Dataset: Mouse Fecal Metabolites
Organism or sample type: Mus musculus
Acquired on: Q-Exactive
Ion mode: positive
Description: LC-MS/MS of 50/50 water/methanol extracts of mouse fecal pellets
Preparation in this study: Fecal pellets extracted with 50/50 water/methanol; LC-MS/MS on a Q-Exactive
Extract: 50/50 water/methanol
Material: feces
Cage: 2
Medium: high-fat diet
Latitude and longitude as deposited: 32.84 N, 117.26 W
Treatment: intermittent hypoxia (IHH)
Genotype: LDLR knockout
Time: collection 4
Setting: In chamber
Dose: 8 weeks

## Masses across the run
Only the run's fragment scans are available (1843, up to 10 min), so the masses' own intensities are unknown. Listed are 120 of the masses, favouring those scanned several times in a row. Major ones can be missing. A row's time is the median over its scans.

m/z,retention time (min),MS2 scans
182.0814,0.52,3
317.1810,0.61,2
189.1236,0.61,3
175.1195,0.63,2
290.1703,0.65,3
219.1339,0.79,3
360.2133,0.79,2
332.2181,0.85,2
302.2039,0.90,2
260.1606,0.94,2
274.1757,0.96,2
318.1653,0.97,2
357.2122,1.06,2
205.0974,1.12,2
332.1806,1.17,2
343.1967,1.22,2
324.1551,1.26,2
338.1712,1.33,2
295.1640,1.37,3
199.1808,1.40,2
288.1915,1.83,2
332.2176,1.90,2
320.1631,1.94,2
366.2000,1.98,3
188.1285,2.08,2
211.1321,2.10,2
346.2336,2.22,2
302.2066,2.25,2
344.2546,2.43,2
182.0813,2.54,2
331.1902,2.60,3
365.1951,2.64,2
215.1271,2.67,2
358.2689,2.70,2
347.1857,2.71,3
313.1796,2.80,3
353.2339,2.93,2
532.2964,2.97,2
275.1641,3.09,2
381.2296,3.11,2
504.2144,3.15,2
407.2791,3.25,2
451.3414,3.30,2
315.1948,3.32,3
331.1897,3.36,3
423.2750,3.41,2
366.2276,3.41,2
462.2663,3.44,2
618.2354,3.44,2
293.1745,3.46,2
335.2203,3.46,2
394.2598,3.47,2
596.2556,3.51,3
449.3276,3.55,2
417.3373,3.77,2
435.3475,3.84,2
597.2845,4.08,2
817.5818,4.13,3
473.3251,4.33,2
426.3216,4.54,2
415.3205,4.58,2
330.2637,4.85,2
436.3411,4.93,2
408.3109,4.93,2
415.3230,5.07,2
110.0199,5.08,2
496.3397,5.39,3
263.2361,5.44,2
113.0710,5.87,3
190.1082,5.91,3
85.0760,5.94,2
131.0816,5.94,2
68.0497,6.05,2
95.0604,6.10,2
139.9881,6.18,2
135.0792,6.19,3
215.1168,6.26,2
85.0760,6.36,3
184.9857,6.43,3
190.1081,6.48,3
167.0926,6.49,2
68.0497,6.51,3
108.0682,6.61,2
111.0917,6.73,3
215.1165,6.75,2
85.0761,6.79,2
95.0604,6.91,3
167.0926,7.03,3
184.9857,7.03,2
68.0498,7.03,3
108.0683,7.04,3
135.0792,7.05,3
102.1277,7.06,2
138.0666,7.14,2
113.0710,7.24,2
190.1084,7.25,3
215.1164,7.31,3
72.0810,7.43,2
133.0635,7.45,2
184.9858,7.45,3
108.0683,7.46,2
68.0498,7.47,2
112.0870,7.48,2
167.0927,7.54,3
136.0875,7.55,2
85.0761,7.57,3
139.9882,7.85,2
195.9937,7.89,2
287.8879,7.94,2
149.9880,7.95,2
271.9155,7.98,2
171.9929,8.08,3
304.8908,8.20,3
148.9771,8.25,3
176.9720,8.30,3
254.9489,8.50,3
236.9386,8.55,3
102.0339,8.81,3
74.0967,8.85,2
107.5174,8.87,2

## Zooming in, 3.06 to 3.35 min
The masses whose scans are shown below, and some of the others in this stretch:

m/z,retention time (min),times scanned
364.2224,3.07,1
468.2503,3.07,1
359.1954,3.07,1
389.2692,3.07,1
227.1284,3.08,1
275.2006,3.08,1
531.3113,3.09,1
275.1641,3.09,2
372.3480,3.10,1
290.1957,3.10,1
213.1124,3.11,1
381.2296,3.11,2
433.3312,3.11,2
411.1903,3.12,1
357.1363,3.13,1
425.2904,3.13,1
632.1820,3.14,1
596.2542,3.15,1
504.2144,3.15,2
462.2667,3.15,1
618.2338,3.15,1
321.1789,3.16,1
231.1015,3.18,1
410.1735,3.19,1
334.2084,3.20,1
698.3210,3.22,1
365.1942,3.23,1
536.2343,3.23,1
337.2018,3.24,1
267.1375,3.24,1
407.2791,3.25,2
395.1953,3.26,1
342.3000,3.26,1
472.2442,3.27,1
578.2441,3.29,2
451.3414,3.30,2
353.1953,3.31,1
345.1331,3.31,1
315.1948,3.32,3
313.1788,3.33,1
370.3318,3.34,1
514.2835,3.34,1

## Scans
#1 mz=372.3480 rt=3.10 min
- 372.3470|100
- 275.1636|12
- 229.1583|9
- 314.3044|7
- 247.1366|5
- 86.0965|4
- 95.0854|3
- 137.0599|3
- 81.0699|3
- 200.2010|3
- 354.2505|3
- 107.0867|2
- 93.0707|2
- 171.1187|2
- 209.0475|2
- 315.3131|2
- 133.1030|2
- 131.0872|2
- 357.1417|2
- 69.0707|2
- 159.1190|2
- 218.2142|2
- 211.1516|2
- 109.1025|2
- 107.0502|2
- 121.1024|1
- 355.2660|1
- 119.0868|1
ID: Best ion formula, uncertain: C22H46NO3+. This scan alone may not settle the call.

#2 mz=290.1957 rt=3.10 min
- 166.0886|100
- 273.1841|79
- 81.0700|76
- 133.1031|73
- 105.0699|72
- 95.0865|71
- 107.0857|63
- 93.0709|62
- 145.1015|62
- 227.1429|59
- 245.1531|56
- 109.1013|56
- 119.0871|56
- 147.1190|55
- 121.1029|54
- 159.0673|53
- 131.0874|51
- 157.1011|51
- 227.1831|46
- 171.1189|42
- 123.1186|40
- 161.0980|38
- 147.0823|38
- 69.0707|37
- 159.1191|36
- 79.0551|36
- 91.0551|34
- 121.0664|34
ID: Best ion formula, uncertain: C14H28NO5+. This scan alone may not settle the call. Much of the strong signal is not assigned to this ion.

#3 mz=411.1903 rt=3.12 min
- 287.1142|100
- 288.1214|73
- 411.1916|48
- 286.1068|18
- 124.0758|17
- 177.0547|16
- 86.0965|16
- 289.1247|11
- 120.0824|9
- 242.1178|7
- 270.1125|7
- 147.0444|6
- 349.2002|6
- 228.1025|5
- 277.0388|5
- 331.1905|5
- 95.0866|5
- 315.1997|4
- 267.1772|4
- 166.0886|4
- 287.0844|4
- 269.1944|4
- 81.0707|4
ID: Tentatively COc1cc(C=CC(=O)NCCCCNC(=O)C=Cc2ccc(O)cc2)ccc1O (C23H26N2O5, [M+H]+). Class: Cinnamic acids and derivatives. This scan alone may not settle the call.
Annotated peaks:
  81.0707 = C6H9+
  86.0965 = C5H12N+
  95.0866 = C7H11+
  124.0758 = C7H10NO+
  147.0444 = C9H7O2+
  177.0547 = C10H9O3+
  228.1025 = C14H14NO2+ (C9H13NO3 lost)
  242.1178 = C15H16NO2+ (C8H11NO3 lost)
  270.1125 = C16H16NO3+ (C7H11NO2 lost)
  286.1068 = C16H16NO4+ (C7H11NO lost)
  287.1142 = C16H17NO4+•
  288.1214 = C16H18NO4+ (C7H9NO lost)
  411.1916 = C23H27N2O5+ precursor
Candidates for C23H26N2O5 [M+H]+, with the chance of each:
  0.60 COc1cc(C=CC(=O)NCCCCNC(=O)C=Cc2ccc(O)cc2)ccc1O
  0.03 Coumaroyl feruloylputrescine, COc1cc(C=CC(=O)N(CCCCN)C(=O)C=Cc2ccc(O)cc2)ccc1O
  0.37 none of these

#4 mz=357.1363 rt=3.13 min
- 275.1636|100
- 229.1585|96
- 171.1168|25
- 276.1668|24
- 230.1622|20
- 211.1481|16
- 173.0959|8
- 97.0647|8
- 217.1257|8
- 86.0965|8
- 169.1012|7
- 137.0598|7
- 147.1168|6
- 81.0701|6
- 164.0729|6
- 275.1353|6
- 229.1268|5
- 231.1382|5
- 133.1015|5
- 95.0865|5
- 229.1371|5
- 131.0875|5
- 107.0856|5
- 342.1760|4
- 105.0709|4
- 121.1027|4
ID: Low-mass fragments fit 171.1168 C13H15+, 169.1012 C13H13+, 147.1168 C11H15+, 86.0965 C5H12N+, 81.0701 C6H9+. Formula: undetermined. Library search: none.

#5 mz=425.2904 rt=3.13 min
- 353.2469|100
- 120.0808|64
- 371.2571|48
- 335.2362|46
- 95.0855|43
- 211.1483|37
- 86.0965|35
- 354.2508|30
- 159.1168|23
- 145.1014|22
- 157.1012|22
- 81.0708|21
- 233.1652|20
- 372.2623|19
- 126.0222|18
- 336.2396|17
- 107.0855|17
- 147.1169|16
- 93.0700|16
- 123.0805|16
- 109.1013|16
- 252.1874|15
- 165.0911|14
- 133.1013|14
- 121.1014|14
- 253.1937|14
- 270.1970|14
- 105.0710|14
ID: Losses from the precursor: 3 H2O to 371.2571. Low-mass fragments fit 159.1168 C12H15+, 157.1012 C12H13+, 147.1169 C11H15+, 145.1014 C11H13+, 133.1013 C10H13+, 121.1014 C9H13+, 120.0808 C8H10N+, 109.1013 C8H13+, 107.0855 C8H11+, 105.0710 C8H9+, 95.0855 C7H11+, 93.0700 C7H9+, 86.0965 C5H12N+, 81.0708 C6H9+. Commonly read as 120.0808 (phenylalanine immonium), 86.0965 (leucine or isoleucine immonium), though other structures fit. Formula: undetermined. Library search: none.

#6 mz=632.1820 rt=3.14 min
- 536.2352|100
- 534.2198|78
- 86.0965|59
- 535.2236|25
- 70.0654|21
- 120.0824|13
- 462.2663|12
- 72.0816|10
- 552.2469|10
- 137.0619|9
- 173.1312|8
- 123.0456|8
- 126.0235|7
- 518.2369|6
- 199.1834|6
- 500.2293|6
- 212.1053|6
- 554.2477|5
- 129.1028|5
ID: Low-mass fragments fit 86.0965 C5H12N+, 72.0816 C4H10N+, 70.0654 C4H8N+. Commonly read as 70.0654 (proline immonium), though other structures fit. Formula: undetermined. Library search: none.

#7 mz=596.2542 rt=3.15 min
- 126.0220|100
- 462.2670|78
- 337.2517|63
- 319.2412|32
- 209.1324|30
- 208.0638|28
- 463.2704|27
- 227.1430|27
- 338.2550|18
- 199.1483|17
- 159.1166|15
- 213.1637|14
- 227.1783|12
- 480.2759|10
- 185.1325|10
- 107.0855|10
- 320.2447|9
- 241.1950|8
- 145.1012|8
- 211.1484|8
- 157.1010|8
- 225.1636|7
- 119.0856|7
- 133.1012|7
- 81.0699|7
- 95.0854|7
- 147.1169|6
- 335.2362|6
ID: [M+H]+ of C26H45NO10S2; a weak lead is 3-Sulfocholyltaurine, CC(CCC(=O)NCCS(=O)(=O)O)C1CCC2C3C(O)CC4CC(OS(=O)(=O)O)CCC4(C)C3CC(O)C12C or something close to it.
Annotated peaks:
  81.0699 = C6H9+
  95.0854 = C7H11+
  107.0855 = C8H11+
  119.0856 = C9H11+
  126.0220 = C2H8NO3S+
  133.1012 = C10H13+
  145.1012 = C11H13+
  147.1169 = C11H15+
  157.1010 = C12H13+
  159.1166 = C12H15+
  185.1325 = C14H17+
  199.1483 = C15H19+
  208.0638 = C7H14NO4S+
  209.1324 = C16H17+
  211.1484 = C16H19+
  213.1637 = C16H21+
  225.1636 = C17H21+
  227.1430 = C16H19O+
  227.1783 = C17H23+
  241.1950 = C18H25+
  319.2412 = C24H31+
  335.2362 = C24H31O+
  337.2517 = C24H33O+
  462.2670 = C22H40NO9+ (C4H6OS2 lost)
Candidates for C26H45NO10S2 [M+H]+, with the chance of each:
  0.40 3-Sulfocholyltaurine, CC(CCC(=O)NCCS(=O)(=O)O)C1CCC2C3C(O)CC4CC(OS(=O)(=O)O)CCC4(C)C3CC(O)C12C
  0.13 CC(CCC(=O)NCCS(=O)(=O)O)C1CCC2C3C(OS(=O)(=O)O)CC4CC(O)CCC4(C)C3CC(O)C12C
  0.06 CC(CCC(=O)NCCS(=O)(=O)O)C1CCC2C3C(OS(=O)(=O)O)C(O)C4CC(O)CCC4(C)C3CCC12C
  0.41 none of these

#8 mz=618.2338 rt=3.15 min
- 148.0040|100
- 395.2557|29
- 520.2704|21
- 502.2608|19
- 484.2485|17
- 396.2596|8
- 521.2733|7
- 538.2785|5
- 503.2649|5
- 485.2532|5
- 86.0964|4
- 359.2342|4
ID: Appears at about the same time as scan 7, and together they fit one molecule, C26H45NO10S2, as [M+H]+ there and [M+Na]+ here. [M+Na]+ of C26H45NO10S2; a weak lead is 3-Sulfocholyltaurine, CC(CCC(=O)NCCS(=O)(=O)O)C1CCC2C3C(O)CC4CC(OS(=O)(=O)O)CCC4(C)C3CC(O)C12C or something close to it. Class: Steroids and steroid derivatives.
Annotated peaks:
  86.0964 = C5H12N+
  520.2704 = C26H43NNaO6S+ (H2O4S lost)
  538.2785 = C26H45NNaO7S+ (SO3 lost)
Candidates for C26H45NO10S2 [M+Na]+, with the chance of each:
  0.14 3-Sulfocholyltaurine, CC(CCC(=O)NCCS(=O)(=O)O)C1CCC2C3C(O)CC4CC(OS(=O)(=O)O)CCC4(C)C3CC(O)C12C
  0.09 CC(CCC(=O)NCCS(=O)(=O)O)C1CCC2C3C(OS(=O)(=O)O)CC4CC(O)CCC4(C)C3CC(O)C12C
  0.07 CC(CCC(=O)NCCS(=O)(=O)O)C1CCC2C3C(OS(=O)(=O)O)C(O)C4CC(O)CCC4(C)C3CCC12C
  0.70 none of these

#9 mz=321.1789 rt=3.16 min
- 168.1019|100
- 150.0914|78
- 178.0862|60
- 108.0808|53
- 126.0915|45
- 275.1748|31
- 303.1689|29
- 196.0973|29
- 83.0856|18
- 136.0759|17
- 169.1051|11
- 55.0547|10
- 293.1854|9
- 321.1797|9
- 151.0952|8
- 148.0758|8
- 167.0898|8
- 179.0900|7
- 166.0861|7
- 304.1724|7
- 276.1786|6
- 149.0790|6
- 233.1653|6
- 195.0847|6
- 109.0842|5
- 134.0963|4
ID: Ion C17H25N2O4+, likely [M+H]+ of C17H24N2O4; structure open.
Annotated peaks:
  55.0547 = C4H7+
  83.0856 = C6H11+
  108.0808 = C7H10N+
  126.0915 = C7H12NO+ (C10H13NO3 lost)
  134.0963 = C9H12N+ (C8H13NO4 lost)
  136.0759 = C8H10NO+ (C9H15NO3 lost)
  148.0758 = C9H10NO+ (C8H15NO3 lost)
  150.0914 = C9H12NO+ (C8H13NO3 lost)
  166.0861 = C9H12NO2+ (C8H13NO2 lost)
  168.1019 = C9H14NO2+ (C8H11NO2 lost)
  178.0862 = C10H12NO2+ (C7H13NO2 lost)
  196.0973 = C10H14NO3+ (C7H11NO lost)
  233.1653 = C14H21N2O+ (C3H4O3 lost)
  275.1748 = C16H23N2O2+ (CH2O2 lost)
  293.1854 = C16H25N2O3+ (CO lost)
  303.1689 = C17H23N2O3+ (H2O lost)
  321.1797 = C17H25N2O4+ precursor

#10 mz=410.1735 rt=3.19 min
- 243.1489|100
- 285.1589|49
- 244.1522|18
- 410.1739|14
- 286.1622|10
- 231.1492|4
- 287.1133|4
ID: Best ion formula, uncertain: C19H28N3O5S+.
Annotated peaks:
  231.1492 = C14H19N2O+ (C5H9NO4S lost)
  243.1489 = C15H19N2O+ (C4H9NO4S lost)
  285.1589 = C17H21N2O2+ (C2H7NO3S lost)
  410.1739 = C19H28N3O5S+ precursor

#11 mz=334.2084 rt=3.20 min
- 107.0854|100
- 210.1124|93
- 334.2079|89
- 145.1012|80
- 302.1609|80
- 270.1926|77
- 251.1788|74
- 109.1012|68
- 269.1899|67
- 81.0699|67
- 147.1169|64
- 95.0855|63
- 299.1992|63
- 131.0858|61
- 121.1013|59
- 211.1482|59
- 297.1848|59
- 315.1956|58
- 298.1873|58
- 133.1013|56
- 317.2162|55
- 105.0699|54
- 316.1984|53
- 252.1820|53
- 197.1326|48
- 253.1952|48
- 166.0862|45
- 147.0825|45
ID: Ion formula C20H29O4+; adduct and structure open. What was isolated is the M+1 isotope of that ion.

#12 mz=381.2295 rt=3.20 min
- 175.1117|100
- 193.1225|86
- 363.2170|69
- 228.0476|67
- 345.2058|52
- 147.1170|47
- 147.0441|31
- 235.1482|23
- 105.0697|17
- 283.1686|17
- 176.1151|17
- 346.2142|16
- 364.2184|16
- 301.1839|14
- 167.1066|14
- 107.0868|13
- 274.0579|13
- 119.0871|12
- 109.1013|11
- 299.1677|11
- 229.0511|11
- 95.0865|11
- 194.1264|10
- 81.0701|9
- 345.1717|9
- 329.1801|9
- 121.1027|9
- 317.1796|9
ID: Ion C21H33O6+, likely [M+H]+ of C21H32O6; structure open.
Annotated peaks:
  81.0701 = C6H9+
  95.0865 = C7H11+
  105.0697 = C8H9+
  107.0868 = C8H11+
  109.1013 = C8H13+
  147.0441 = C9H7O2+
  147.1170 = C11H15+
  167.1066 = C10H15O2+
  175.1117 = C12H15O+
  193.1225 = C12H17O2+ (C9H16O4 lost)
  235.1482 = C18H19+
  283.1686 = C19H23O2+
  345.2058 = C21H29O4+ (2 H2O lost)
  346.2142 = C21H30O4+•
  363.2170 = C21H31O5+ (H2O lost)

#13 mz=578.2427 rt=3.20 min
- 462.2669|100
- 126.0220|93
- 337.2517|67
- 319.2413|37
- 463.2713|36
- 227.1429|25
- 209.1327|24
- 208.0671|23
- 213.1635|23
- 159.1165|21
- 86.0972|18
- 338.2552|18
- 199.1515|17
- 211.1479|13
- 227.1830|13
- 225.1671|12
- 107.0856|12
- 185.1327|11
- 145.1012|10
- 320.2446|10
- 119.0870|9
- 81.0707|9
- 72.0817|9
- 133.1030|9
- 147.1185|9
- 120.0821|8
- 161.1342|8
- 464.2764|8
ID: [M+H-H2O]+ of C26H45NO10S2; a weak lead is 3-Sulfocholyltaurine, CC(CCC(=O)NCCS(=O)(=O)O)C1CCC2C3C(O)CC4CC(OS(=O)(=O)O)CCC4(C)C3CC(O)C12C or something close to it. Class: Steroids and steroid derivatives.
Annotated peaks:
  72.0817 = C4H10N+
  81.0707 = C6H9+
  86.0972 = C5H12N+
  107.0856 = C8H11+
  126.0220 = C2H8NO3S+
  145.1012 = C11H13+
  159.1165 = C12H15+
  185.1327 = C14H17+
  199.1515 = C12H23S+
  209.1327 = C16H17+
  211.1479 = C16H19+
  213.1635 = C16H21+
  225.1671 = C14H25S+
  227.1429 = C16H19O+
  227.1830 = C14H27S+
  319.2413 = C24H31+
  337.2517 = C24H33O+
  462.2669 = C22H40NO9+ (C4H4S2 lost)
Candidates, with the chance of each:
  0.20 3-Sulfocholyltaurine, CC(CCC(=O)NCCS(=O)(=O)O)C1CCC2C3C(O)CC4CC(OS(=O)(=O)O)CCC4(C)C3CC(O)C12C as [M+H-H2O]+
  0.07 CC(CCC(=O)NCCS(=O)(=O)O)C1CCC2C3C(OS(=O)(=O)O)CC4CC(O)CCC4(C)C3CC(O)C12C as [M+H-H2O]+
  0.06 CC(CCC(=O)NCCS(=O)(=O)O)C1CCC2C3C(O)C=C4CC(OS(=O)(=O)O)CCC4(C)C3CCC12C as [M+H]+
  0.67 none of these

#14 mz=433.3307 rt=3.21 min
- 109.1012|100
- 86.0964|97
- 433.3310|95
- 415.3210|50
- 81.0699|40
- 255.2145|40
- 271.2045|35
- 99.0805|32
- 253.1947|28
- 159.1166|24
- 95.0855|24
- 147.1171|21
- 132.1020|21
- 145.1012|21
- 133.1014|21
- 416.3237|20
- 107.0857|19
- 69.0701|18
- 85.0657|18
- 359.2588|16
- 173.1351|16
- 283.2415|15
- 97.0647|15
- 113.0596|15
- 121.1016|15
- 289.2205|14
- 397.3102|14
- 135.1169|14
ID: Losses from the precursor: H2O to 415.3210, 2 H2O to 397.3102. Low-mass fragments fit 159.1166 C12H15+, 147.1171 C11H15+, 145.1012 C11H13+, 135.1169 C10H15+, 133.1014 C10H13+, 121.1016 C9H13+, 109.1012 C8H13+, 107.0857 C8H11+, 95.0855 C7H11+, 86.0964 C5H12N+, 85.0657 C5H9O+, 81.0699 C6H9+, 69.0701 C5H9+. Commonly read as 86.0964 (leucine or isoleucine immonium), though other structures fit. Formula: undetermined. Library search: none.

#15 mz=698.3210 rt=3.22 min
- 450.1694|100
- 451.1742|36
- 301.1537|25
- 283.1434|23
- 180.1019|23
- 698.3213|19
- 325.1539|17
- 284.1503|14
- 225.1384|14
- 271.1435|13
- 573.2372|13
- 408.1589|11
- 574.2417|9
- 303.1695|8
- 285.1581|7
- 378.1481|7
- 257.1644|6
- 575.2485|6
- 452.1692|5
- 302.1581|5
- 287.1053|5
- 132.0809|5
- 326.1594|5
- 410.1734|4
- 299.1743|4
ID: Ion C35H48N5O8S+, likely [M+H]+ of C35H47N5O8S; structure open. Class: Tetrapyrroles and derivatives.
Annotated peaks:
  132.0809 = C9H10N+
  180.1019 = C10H14NO2+
  257.1644 = C16H21N2O+
  303.1695 = C17H23N2O3+
  408.1589 = C19H26N3O5S+
  452.1692 = C25H26NO7+
  573.2372 = C28H37N4O7S+ (C7H11NO lost)
  574.2417 = C33H36NO8+
  698.3213 = C35H48N5O8S+ precursor

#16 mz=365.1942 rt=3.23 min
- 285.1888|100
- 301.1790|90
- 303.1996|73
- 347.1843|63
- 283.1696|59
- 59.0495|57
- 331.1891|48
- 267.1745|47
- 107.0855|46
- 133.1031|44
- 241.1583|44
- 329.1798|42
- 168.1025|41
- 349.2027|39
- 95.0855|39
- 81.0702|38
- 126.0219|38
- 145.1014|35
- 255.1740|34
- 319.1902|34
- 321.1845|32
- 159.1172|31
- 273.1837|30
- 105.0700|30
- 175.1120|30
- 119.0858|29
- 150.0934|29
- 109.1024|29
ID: Losses from the precursor: H2O to 347.1843, CH2O2 to 319.1902, CH2O2 + H2O to 301.1790. Low-mass fragments fit 159.1172 C12H15+, 145.1014 C11H13+, 119.0858 C9H11+, 109.1024 C8H13+, 107.0855 C8H11+, 105.0700 C8H9+, 95.0855 C7H11+, 81.0702 C6H9+, 59.0495 C3H7O+. Formula: undetermined. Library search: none.

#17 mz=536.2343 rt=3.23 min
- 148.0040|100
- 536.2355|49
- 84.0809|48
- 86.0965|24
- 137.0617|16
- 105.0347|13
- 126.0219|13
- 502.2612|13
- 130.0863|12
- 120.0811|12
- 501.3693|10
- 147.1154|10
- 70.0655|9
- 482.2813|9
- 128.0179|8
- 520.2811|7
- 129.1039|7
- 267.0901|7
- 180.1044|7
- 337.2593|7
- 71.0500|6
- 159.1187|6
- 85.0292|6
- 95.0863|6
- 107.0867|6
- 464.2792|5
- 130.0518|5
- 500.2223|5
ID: Low-mass fragments fit 120.0811 C8H10N+, 107.0867 C8H11+, 95.0863 C7H11+, 86.0965 C5H12N+, 85.0292 C4H5O2+, 84.0809 C5H10N+, 71.0500 C4H7O+, 70.0655 C4H8N+. Commonly read as 86.0965 (leucine or isoleucine immonium), 84.0809 (lysine or pipecolate immonium), though other structures fit. Formula: undetermined. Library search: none.

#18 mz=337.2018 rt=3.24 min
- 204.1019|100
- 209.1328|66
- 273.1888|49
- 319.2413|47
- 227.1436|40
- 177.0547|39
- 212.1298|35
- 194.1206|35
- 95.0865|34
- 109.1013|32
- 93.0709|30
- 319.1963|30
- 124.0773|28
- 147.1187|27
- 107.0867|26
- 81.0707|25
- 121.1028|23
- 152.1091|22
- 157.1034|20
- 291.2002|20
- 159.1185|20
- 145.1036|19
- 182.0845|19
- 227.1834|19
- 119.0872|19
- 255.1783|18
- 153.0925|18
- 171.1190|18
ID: Ion formula C19H29O5+; adduct and structure open. This scan alone may not settle the call.

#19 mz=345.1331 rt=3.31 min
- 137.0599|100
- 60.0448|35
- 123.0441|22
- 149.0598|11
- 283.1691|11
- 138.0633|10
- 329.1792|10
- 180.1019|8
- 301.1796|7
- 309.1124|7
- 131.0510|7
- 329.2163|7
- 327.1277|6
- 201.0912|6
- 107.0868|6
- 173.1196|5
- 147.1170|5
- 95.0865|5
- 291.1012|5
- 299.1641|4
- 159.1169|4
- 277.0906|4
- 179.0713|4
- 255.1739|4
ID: Ion C19H21O6+, likely [M+H]+ of C19H20O6; structure open.
Annotated peaks:
  95.0865 = C7H11+
  107.0868 = C8H11+
  123.0441 = C7H7O2+
  137.0599 = C8H9O2+
  147.1170 = C11H15+ (C8H6O6 lost)
  149.0598 = C9H9O2+ (C10H12O4 lost)
  159.1169 = C12H15+ (C7H6O6 lost)
  179.0713 = C10H11O3+ (C9H10O3 lost)
  201.0912 = C13H13O2+ (C6H8O4 lost)
  291.1012 = C19H15O3+ (3 H2O lost)
  309.1124 = C19H17O4+ (2 H2O lost)

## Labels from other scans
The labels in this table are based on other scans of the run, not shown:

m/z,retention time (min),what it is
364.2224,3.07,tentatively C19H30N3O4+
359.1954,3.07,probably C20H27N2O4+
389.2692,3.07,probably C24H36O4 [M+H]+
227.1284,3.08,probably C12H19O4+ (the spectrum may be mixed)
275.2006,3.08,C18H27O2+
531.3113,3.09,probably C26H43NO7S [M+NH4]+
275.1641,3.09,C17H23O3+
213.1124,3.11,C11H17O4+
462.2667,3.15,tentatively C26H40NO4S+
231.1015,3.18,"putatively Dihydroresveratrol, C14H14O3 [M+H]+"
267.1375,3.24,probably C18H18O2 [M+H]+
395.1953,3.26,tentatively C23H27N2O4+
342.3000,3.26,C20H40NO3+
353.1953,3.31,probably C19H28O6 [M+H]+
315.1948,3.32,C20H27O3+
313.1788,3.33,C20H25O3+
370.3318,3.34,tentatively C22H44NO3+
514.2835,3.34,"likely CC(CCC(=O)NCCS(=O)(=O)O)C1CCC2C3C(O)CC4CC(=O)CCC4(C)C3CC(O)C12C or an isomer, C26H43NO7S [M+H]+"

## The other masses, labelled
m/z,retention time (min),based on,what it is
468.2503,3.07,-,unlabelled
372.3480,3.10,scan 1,tentatively C22H46NO3+
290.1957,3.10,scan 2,tentatively C14H28NO5+ (the spectrum may be mixed)
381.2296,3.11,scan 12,probably C21H32O6 [M+H]+
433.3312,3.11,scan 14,unlabelled
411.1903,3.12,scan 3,"tentatively COc1cc(C=CC(=O)NCCCCNC(=O)C=Cc2ccc(O)cc2)ccc1O, C23H26N2O5 [M+H]+"
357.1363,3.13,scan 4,unlabelled
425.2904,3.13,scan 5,unlabelled
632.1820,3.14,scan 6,unlabelled
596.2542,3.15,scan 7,"tentatively 3-Sulfocholyltaurine or an isomer, C26H45NO10S2 [M+H]+"
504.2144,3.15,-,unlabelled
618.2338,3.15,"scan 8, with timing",probably [M+Na]+ of the molecule that gives 596.2542 (tentatively 3-Sulfocholyltaurine or an isomer)
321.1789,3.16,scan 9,probably C17H24N2O4 [M+H]+
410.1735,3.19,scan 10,tentatively C19H28N3O5S+
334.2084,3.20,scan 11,perhaps an isotope peak of C20H29O4+
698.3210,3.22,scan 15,probably C35H47N5O8S [M+H]+
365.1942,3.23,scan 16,unlabelled
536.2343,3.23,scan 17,unlabelled
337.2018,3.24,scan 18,probably C19H29O5+
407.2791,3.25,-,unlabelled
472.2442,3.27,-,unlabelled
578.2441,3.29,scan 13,"tentatively 3-Sulfocholyltaurine or an isomer, C26H45NO10S2 [M+H-H2O]+"
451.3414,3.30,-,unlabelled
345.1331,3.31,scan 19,probably C19H20O6 [M+H]+

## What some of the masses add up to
- At 3.15 min, 2 masses probably come from one molecule, tentatively 3-Sulfocholyltaurine or an isomer (C26H45NO10S2): 596.2542 [M+H]+ and 618.2338 [M+Na]+.